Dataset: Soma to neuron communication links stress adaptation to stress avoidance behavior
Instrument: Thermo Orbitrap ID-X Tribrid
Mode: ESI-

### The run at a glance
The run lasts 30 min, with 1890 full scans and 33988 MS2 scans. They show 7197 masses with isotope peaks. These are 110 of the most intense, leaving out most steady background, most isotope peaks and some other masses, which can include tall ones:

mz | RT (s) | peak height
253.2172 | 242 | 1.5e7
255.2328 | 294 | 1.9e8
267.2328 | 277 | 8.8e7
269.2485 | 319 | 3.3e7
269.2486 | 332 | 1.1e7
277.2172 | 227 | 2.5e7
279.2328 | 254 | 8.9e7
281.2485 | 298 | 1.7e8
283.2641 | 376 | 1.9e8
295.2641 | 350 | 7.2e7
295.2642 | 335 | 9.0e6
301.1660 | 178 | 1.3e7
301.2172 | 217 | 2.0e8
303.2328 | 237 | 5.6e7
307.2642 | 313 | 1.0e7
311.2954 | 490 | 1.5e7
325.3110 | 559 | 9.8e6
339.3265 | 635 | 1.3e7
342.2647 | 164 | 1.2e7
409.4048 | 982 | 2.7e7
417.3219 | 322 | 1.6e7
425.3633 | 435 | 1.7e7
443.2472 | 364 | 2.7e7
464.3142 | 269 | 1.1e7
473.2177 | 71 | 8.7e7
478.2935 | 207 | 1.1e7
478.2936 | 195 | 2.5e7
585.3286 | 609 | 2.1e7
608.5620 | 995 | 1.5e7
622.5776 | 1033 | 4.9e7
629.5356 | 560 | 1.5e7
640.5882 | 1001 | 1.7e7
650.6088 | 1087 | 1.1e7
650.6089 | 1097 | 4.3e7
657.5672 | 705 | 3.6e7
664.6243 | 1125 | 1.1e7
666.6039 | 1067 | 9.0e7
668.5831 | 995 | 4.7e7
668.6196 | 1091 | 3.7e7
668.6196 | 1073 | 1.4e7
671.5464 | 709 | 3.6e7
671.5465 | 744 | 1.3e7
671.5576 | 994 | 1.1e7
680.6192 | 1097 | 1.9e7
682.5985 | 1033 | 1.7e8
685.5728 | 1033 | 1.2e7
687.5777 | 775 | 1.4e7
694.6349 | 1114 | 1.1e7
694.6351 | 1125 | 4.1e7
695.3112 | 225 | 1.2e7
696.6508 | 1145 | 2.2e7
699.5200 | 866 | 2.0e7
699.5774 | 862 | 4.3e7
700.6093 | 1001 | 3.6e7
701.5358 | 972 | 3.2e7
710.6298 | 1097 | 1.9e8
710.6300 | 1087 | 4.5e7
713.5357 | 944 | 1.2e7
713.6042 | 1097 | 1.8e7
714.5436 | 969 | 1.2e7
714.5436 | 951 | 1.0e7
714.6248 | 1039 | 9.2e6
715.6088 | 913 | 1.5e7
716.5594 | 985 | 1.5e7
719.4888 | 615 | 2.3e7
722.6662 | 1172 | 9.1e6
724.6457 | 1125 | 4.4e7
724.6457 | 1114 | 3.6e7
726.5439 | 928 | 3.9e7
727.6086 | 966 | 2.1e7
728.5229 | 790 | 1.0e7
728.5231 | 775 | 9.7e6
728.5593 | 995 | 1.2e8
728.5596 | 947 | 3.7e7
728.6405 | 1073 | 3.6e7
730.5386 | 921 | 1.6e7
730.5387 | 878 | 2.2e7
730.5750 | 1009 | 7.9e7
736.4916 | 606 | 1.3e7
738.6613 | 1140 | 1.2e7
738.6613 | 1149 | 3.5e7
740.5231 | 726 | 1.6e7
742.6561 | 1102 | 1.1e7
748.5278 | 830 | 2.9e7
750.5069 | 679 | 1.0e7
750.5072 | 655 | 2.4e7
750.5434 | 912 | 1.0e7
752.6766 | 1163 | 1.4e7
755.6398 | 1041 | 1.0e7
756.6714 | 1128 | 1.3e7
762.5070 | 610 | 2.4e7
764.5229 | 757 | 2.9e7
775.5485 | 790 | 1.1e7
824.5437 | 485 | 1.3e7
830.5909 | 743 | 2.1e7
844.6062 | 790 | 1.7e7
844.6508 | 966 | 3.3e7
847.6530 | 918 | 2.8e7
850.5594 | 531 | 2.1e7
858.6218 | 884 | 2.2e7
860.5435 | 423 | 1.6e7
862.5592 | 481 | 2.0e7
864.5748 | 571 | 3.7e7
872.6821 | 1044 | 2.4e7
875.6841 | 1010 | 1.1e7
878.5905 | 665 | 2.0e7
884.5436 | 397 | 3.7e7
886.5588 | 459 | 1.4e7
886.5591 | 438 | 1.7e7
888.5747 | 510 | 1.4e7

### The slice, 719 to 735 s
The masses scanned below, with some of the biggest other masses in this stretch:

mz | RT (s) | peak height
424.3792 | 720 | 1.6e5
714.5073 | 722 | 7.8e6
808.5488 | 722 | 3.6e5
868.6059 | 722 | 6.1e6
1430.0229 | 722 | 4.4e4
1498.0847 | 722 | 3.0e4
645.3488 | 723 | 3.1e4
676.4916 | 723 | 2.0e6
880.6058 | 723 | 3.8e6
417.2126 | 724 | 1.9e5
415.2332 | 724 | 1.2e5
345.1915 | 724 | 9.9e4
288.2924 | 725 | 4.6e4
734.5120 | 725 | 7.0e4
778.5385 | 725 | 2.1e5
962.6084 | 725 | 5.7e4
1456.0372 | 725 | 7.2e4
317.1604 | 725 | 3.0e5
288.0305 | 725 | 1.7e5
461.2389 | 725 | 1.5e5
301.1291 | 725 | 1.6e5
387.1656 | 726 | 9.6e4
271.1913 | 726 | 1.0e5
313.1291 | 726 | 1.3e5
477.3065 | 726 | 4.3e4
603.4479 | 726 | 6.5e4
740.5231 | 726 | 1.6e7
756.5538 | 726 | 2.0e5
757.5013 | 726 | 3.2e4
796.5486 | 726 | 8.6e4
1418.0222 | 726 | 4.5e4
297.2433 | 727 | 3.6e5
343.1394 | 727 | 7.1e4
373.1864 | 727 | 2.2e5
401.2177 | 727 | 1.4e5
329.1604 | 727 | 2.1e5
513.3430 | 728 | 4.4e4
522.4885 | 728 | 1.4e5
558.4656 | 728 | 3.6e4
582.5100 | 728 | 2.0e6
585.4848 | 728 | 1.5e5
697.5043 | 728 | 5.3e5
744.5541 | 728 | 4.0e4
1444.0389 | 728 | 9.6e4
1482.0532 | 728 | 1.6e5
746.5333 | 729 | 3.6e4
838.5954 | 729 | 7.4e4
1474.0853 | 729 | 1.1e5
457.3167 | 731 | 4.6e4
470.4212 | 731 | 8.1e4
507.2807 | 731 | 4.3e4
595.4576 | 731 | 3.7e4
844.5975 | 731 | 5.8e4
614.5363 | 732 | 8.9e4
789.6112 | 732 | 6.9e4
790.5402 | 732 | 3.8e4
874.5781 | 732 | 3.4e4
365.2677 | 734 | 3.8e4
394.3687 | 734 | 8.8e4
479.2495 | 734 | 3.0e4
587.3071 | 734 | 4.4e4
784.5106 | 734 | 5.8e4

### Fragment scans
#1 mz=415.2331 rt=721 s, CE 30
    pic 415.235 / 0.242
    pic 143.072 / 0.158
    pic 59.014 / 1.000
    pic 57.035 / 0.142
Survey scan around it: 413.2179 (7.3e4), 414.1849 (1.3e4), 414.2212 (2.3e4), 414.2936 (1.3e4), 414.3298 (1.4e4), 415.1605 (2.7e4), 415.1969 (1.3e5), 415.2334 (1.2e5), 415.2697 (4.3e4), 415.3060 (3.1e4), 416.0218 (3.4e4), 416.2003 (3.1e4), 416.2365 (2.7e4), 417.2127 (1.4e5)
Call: Ion formula C21H35O8-; adduct and structure open. Estimated probability 0.99.
Annotated peaks:
- m/z 57.035 C3H5O-
- m/z 59.014 C2H3O2-
- m/z 143.072 C7H11O3-
- m/z 415.235 precursor

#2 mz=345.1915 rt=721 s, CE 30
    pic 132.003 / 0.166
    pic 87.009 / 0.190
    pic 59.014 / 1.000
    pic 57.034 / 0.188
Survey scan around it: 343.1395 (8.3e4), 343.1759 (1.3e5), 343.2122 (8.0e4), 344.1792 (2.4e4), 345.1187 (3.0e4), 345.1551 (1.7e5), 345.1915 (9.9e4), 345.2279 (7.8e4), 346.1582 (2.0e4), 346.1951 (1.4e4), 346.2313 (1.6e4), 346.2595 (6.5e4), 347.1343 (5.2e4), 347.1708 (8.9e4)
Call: Ion formula C17H29O7-; adduct and structure open. Estimated probability 0.97.
Annotated peaks:
- m/z 57.034 C3H5O-
- m/z 59.014 C2H3O2-
- m/z 87.009 C3H3O3-

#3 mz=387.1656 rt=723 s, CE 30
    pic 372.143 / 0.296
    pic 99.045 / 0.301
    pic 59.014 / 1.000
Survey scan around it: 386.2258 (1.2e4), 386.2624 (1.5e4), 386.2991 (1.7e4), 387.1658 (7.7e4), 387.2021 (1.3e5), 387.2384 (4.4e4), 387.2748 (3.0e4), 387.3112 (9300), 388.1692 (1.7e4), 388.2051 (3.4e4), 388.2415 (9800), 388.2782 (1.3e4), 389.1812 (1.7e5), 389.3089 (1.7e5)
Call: Ion formula C18H27O9-; adduct and structure open. Estimated probability 0.98.
Annotated peaks:
- m/z 59.014 C2H3O2-
- m/z 99.045 C5H7O2-
- m/z 372.143 C17H24O9-•

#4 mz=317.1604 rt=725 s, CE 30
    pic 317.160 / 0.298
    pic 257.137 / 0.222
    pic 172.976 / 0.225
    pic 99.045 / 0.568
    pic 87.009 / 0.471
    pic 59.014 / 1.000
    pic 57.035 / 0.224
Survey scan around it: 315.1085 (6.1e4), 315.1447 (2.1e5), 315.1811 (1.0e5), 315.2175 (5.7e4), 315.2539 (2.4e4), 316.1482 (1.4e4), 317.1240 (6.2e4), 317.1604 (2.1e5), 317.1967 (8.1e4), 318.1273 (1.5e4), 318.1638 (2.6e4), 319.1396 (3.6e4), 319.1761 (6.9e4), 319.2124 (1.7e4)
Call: Ion formula C15H25O7-; adduct and structure open. Estimated probability 0.92.
Annotated peaks:
- m/z 57.035 C3H5O-
- m/z 59.014 C2H3O2-
- m/z 87.009 C3H3O3-
- m/z 99.045 C5H7O2-
- m/z 317.160 precursor

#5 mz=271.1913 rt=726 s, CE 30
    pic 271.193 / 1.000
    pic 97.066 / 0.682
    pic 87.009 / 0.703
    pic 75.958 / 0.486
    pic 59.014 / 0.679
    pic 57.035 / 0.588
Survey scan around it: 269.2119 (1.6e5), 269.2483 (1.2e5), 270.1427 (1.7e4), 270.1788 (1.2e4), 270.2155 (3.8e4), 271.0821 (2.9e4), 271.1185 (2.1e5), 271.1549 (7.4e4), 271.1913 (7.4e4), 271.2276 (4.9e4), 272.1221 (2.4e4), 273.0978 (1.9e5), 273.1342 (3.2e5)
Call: Ion formula C15H27O4-; adduct and structure open. Estimated probability 1.00.
Annotated peaks:
- m/z 57.035 C3H5O-
- m/z 59.014 C2H3O2-
- m/z 87.009 C3H3O3-
- m/z 97.066 C6H9O-
- m/z 271.193 precursor

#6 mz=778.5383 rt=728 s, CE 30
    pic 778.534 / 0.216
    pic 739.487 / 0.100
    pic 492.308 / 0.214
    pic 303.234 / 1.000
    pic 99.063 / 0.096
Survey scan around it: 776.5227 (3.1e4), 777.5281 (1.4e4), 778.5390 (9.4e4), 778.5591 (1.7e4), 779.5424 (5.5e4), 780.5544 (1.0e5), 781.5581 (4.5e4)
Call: Likely formula C44H78NO8P ([M-H]-, ion C44H77NO8P-). Estimated probability 0.79. Class: Glycerophospholipids.
Chance of each structure for C44H78NO8P [M-H]-:
- CCC=CCC=CCC=CCC=CCCCCCCC(=O)OC(COC=CCCCCCCCCC(C)C)COP(=O)(O)OCCNC(=O)CCCCC 26%
- CCCCCC=CCC=CCC=CCC=CCCCC(=O)OC(COC=CCCCCCCCCC(C)C)COP(=O)(O)OCCNC(=O)CCCCC 9%
- CCCCCC=CCC=CCC=CCC=CCCCC(=O)OCC(O)COP(=O)(O)OCCNC(=O)CCCCCCCC=CCCCCCCCCC 5%
- PE-NMe(18:1(9Z)/20:4(5Z,8Z,11Z,14Z)), CCCCCC=CCC=CCC=CCC=CCCCC(=O)OC(COC(=O)CCCCCCCC=CCCCCCCCC)COP(=O)(O)OCCNC 4%
- PE-NMe(18:1(11Z)/20:4(8Z,11Z,14Z,17Z)), CCC=CCC=CCC=CCC=CCCCCCCC(=O)OC(COC(=O)CCCCCCCCCC=CCCCCCC)COP(=O)(O)OCCNC 4%
- none of these 52%
Annotated peaks:
- m/z 303.234 C20H31O2-
- m/z 778.534 precursor

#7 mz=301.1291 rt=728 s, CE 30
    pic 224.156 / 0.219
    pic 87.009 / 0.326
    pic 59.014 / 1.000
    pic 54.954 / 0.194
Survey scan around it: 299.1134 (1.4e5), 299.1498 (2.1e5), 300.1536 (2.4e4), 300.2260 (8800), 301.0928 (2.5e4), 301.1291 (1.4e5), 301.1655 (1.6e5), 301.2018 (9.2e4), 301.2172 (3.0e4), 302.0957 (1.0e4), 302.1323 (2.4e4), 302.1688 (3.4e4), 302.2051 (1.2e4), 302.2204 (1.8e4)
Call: Ion formula probably C14H21O7-. Estimated probability 0.87. The spectrum may be mixed.
Annotated peaks:
- m/z 59.014 C2H3O2-
- m/z 87.009 C3H3O3-

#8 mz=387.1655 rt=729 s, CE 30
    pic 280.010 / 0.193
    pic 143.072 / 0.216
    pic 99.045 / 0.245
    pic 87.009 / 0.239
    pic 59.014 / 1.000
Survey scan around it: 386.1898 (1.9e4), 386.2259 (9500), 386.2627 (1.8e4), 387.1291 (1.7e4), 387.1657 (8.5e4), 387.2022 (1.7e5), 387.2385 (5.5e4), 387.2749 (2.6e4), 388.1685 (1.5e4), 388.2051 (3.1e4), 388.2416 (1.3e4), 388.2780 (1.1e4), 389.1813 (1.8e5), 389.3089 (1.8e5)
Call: Ion formula C18H27O9-; adduct and structure open. Estimated probability 0.99.
Annotated peaks:
- m/z 59.014 C2H3O2-
- m/z 87.009 C3H3O3-
- m/z 99.045 C5H7O2-

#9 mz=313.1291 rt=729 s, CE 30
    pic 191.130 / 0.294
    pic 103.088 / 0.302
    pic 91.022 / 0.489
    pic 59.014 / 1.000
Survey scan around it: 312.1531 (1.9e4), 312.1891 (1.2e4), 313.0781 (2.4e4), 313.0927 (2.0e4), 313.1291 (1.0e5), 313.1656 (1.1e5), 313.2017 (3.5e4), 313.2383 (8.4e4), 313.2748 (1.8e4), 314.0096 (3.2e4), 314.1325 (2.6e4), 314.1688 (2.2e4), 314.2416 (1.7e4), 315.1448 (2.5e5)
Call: Ion formula probably C15H21O7-. This scan alone may not settle the call. The spectrum may be mixed.

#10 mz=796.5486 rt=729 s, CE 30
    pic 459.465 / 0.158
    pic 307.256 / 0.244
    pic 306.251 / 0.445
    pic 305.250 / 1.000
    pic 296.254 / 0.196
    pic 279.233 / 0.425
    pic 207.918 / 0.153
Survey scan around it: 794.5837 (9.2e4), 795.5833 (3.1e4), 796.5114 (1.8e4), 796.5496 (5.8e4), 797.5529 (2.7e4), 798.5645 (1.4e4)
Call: Likely formula C43H78NO7P ([M+HCOO]-, ion C44H79NO9P-). Estimated probability 0.75.
Annotated peaks:
- m/z 279.233 C18H31O2-

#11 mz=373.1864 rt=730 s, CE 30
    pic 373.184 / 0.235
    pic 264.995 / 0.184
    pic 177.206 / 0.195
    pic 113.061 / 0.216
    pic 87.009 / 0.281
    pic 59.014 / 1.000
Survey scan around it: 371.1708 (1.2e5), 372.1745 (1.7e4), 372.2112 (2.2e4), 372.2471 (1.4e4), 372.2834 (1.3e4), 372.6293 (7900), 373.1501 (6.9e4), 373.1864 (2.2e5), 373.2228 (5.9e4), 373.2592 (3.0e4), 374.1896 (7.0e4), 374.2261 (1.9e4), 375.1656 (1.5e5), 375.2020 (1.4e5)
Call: Ion formula C18H29O8-; adduct and structure open. Estimated probability 0.92.
Annotated peaks:
- m/z 59.014 C2H3O2-
- m/z 87.009 C3H3O3-
- m/z 113.061 C6H9O2-
- m/z 373.184 precursor

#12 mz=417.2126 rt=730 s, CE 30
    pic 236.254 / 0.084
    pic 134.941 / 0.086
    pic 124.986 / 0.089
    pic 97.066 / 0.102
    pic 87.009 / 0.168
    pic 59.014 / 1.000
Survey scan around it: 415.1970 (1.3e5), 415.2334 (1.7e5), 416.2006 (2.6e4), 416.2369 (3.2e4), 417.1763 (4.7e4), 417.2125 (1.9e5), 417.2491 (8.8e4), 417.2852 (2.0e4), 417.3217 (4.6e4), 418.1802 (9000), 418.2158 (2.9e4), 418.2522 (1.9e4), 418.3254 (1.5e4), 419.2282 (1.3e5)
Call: Ion formula C20H33O9-; adduct and structure open. Estimated probability 0.97.
Annotated peaks:
- m/z 59.014 C2H3O2-
- m/z 87.009 C3H3O3-
- m/z 97.066 C6H9O-

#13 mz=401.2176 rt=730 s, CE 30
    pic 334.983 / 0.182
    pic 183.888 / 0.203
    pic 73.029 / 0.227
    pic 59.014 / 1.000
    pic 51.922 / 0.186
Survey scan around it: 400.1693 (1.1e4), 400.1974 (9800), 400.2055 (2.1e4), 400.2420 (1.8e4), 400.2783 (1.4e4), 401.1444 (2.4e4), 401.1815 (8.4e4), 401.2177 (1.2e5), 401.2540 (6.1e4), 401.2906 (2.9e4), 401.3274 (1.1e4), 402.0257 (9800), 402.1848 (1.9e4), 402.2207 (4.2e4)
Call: Ion formula C20H33O8-; adduct and structure open. Estimated probability 1.00.
Annotated peaks:
- m/z 59.014 C2H3O2-
- m/z 73.029 C3H5O2-

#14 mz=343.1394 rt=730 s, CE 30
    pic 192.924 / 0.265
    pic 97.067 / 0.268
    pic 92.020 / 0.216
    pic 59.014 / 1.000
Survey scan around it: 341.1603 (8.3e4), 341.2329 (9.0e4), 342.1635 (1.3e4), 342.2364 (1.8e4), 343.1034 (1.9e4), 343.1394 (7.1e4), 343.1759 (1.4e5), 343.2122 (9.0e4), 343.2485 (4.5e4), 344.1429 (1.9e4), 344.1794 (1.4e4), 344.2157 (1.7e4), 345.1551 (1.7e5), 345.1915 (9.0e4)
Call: Ion formula C16H23O8-; adduct and structure open. Estimated probability 0.91.
Annotated peaks:
- m/z 59.014 C2H3O2-
- m/z 97.067 C6H9O-

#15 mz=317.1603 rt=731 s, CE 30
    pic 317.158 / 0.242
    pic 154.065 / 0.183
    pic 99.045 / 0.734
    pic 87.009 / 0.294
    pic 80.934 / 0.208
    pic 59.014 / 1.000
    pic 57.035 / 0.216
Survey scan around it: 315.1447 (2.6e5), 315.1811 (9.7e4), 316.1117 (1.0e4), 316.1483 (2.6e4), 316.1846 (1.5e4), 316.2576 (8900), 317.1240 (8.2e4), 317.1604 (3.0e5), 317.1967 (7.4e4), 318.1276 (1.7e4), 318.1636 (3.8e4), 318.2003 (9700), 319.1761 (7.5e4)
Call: Ion formula C15H25O7-; adduct and structure open. Estimated probability 0.92.
Annotated peaks:
- m/z 57.035 C3H5O-
- m/z 59.014 C2H3O2-
- m/z 87.009 C3H3O3-
- m/z 99.045 C5H7O2-
- m/z 317.158 precursor

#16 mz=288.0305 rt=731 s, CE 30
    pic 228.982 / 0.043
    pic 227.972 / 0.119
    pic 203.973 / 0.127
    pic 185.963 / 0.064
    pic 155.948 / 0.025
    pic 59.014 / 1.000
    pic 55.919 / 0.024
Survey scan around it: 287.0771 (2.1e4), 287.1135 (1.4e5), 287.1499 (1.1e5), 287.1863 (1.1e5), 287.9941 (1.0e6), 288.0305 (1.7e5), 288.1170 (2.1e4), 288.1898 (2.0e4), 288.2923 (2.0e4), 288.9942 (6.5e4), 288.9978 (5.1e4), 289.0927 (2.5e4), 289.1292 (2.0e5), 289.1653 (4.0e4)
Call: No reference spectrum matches. Ranked ion formulas (unconfirmed): C11H12Cl2N3O2- 0.14. The spectrum may be mixed.

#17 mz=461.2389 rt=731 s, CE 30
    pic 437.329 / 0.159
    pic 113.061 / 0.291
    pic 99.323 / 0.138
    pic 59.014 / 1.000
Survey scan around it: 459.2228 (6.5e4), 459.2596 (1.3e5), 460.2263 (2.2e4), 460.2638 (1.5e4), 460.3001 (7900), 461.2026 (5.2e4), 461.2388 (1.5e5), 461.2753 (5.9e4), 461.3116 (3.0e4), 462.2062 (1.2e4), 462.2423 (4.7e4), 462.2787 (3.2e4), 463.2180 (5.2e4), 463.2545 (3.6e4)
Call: Ion formula probably C22H37O10-. Estimated probability 0.63.
Annotated peaks:
- m/z 59.014 C2H3O2-
- m/z 113.061 C6H9O2-

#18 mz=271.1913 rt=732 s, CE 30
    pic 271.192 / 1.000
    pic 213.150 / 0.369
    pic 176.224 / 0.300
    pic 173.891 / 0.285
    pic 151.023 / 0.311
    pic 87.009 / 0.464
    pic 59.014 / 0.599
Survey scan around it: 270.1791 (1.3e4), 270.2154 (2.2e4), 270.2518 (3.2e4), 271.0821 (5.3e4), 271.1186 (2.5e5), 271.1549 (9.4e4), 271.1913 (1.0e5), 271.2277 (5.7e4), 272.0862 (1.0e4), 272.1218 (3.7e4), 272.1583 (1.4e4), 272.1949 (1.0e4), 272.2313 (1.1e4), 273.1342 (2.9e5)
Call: Ion formula C15H27O4-; adduct and structure open. Estimated probability 0.99.
Annotated peaks:
- m/z 59.014 C2H3O2-
- m/z 87.009 C3H3O3-
- m/z 213.150 C12H21O3-
- m/z 271.192 precursor

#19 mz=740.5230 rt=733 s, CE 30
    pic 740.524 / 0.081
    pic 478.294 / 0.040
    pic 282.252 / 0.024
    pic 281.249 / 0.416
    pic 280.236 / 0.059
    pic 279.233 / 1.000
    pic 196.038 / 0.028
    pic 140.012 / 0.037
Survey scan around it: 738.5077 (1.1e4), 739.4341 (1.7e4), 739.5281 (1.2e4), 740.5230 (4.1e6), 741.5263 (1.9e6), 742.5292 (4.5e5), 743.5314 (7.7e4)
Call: phosphatidylethanolamine; PE 18:1_18:2; C41H76NO8P; [M-H]-. Double-bond positions are not determined.
Annotated peaks:
- m/z 279.233 C18H31O2-
- m/z 281.249 C18H33O2-
- m/z 740.524 precursor

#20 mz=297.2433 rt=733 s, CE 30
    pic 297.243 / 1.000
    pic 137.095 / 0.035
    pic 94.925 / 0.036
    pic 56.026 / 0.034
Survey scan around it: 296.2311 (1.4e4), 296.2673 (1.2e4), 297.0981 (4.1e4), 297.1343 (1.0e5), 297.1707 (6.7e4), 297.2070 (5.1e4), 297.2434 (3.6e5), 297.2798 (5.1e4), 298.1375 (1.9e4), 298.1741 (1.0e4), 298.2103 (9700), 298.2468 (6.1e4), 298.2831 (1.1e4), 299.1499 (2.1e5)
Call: Ion formula probably C18H33O3-. This scan alone may not settle the call.

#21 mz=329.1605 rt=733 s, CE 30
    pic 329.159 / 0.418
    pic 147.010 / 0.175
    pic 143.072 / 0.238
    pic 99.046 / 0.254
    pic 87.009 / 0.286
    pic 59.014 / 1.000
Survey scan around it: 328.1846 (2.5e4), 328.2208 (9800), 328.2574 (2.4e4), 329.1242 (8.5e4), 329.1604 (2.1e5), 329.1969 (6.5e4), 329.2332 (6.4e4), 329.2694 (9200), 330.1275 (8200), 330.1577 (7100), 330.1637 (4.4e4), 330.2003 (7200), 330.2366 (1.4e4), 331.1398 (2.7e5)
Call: Ion formula probably C16H25O7-. This scan alone may not settle the call. Estimated probability 0.89. The spectrum may be mixed.
Annotated peaks:
- m/z 59.014 C2H3O2-
- m/z 87.009 C3H3O3-
- m/z 99.046 C5H7O2-
- m/z 143.072 C7H11O3-
- m/z 329.159 precursor

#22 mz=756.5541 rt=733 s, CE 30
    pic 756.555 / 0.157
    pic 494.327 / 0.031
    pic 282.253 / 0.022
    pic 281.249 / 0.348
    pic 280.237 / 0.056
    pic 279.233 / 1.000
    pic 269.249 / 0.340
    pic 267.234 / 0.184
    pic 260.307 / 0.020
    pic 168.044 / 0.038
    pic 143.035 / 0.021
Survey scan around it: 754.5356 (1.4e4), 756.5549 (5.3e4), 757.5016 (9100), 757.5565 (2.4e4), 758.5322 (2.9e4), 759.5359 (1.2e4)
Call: Likely formula C42H80NO8P ([M-H]-, ion C42H79NO8P-). Estimated probability 0.98. Class: Glycerophospholipids.
Annotated peaks:
- m/z 267.234 C17H31O2-
- m/z 269.249 C17H33O2-
- m/z 279.233 C18H31O2-
- m/z 281.249 C18H33O2-
- m/z 756.555 precursor

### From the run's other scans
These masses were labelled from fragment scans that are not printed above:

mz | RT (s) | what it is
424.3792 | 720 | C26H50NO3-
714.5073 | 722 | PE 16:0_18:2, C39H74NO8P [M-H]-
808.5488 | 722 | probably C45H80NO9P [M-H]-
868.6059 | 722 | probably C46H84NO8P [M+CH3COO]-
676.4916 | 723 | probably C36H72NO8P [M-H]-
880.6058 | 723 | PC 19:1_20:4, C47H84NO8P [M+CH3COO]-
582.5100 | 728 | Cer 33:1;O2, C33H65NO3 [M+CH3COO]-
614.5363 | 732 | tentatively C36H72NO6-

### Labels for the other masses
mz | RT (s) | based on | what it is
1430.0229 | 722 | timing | probably [2M-H]- of the molecule that gives 714.5073 (PE 16:0_18:2)
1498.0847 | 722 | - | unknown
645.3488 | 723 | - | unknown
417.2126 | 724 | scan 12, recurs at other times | C20H33O9- (perhaps background, or a peak's tail)
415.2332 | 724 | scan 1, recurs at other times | C21H35O8- (perhaps background, or a peak's tail)
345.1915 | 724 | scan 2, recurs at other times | C17H29O7- (perhaps background, or a peak's tail)
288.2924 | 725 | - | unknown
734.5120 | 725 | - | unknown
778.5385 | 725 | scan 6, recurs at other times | probably C44H78NO8P [M-H]- (perhaps background, or a peak's tail)
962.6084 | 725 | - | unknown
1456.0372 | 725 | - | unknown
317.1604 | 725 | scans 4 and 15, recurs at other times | C15H25O7- (perhaps background, or a peak's tail)
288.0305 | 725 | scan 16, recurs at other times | unknown (perhaps background, or a peak's tail)
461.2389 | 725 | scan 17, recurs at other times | tentatively C22H37O10- (perhaps background, or a peak's tail)
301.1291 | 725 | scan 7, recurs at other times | tentatively C14H21O7- (the spectrum may be mixed) (perhaps background, or a peak's tail)
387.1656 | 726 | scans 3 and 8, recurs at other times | C18H27O9- (perhaps background, or a peak's tail)
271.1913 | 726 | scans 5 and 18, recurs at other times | C15H27O4- (perhaps background, or a peak's tail)
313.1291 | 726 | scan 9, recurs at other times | tentatively C15H21O7- (the spectrum may be mixed) (perhaps background, or a peak's tail)
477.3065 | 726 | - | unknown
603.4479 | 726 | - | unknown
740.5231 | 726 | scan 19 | PE 18:1_18:2, C41H76NO8P [M-H]-
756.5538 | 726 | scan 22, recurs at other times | probably C42H80NO8P [M-H]- (perhaps background, or a peak's tail)
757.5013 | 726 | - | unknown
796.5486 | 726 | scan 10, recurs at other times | probably C43H78NO7P [M+HCOO]- (perhaps background, or a peak's tail)
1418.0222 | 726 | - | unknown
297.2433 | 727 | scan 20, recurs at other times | tentatively C18H33O3- (perhaps background, or a peak's tail)
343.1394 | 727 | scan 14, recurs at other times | C16H23O8- (perhaps background, or a peak's tail)
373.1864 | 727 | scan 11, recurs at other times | C18H29O8- (perhaps background, or a peak's tail)
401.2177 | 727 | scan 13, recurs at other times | C20H33O8- (perhaps background, or a peak's tail)
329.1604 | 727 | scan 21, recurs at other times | tentatively C16H25O7- (the spectrum may be mixed) (perhaps background, or a peak's tail)
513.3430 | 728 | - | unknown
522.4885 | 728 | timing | probably [M-H]- of the molecule that gives 582.5100 (Cer 33:1;O2)
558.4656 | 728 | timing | probably [M+Cl]- of the molecule that gives 582.5100 (Cer 33:1;O2)
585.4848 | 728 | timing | probably [M+NO3]- of the molecule that gives 582.5100 (Cer 33:1;O2)
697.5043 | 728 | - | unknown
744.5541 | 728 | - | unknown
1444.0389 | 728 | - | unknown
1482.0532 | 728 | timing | probably [2M-H]- of the molecule that gives 740.5231 (PE 18:1_18:2)
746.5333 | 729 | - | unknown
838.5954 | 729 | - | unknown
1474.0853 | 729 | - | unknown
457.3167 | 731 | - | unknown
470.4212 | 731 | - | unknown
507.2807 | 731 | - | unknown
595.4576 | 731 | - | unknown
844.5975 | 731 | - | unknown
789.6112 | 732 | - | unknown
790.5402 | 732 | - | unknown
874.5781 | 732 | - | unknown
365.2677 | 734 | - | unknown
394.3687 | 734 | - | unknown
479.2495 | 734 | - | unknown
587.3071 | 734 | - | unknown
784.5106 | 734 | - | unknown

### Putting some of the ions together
- At 722 s, 2 masses probably come from one molecule, PE 16:0_18:2 (C39H74NO8P): 714.5073 [M-H]- and 1430.0229 [2M-H]-.
- At 726 s, 2 masses probably come from one molecule, PE 18:1_18:2 (C41H76NO8P): 740.5231 [M-H]- and 1482.0532 [2M-H]-.
- At 728 s, 4 masses probably come from one molecule, Cer 33:1;O2 (C33H65NO3): 582.5100 [M+CH3COO]-, 522.4885 [M-H]-, 558.4656 [M+Cl]- and 585.4848 [M+NO3]-.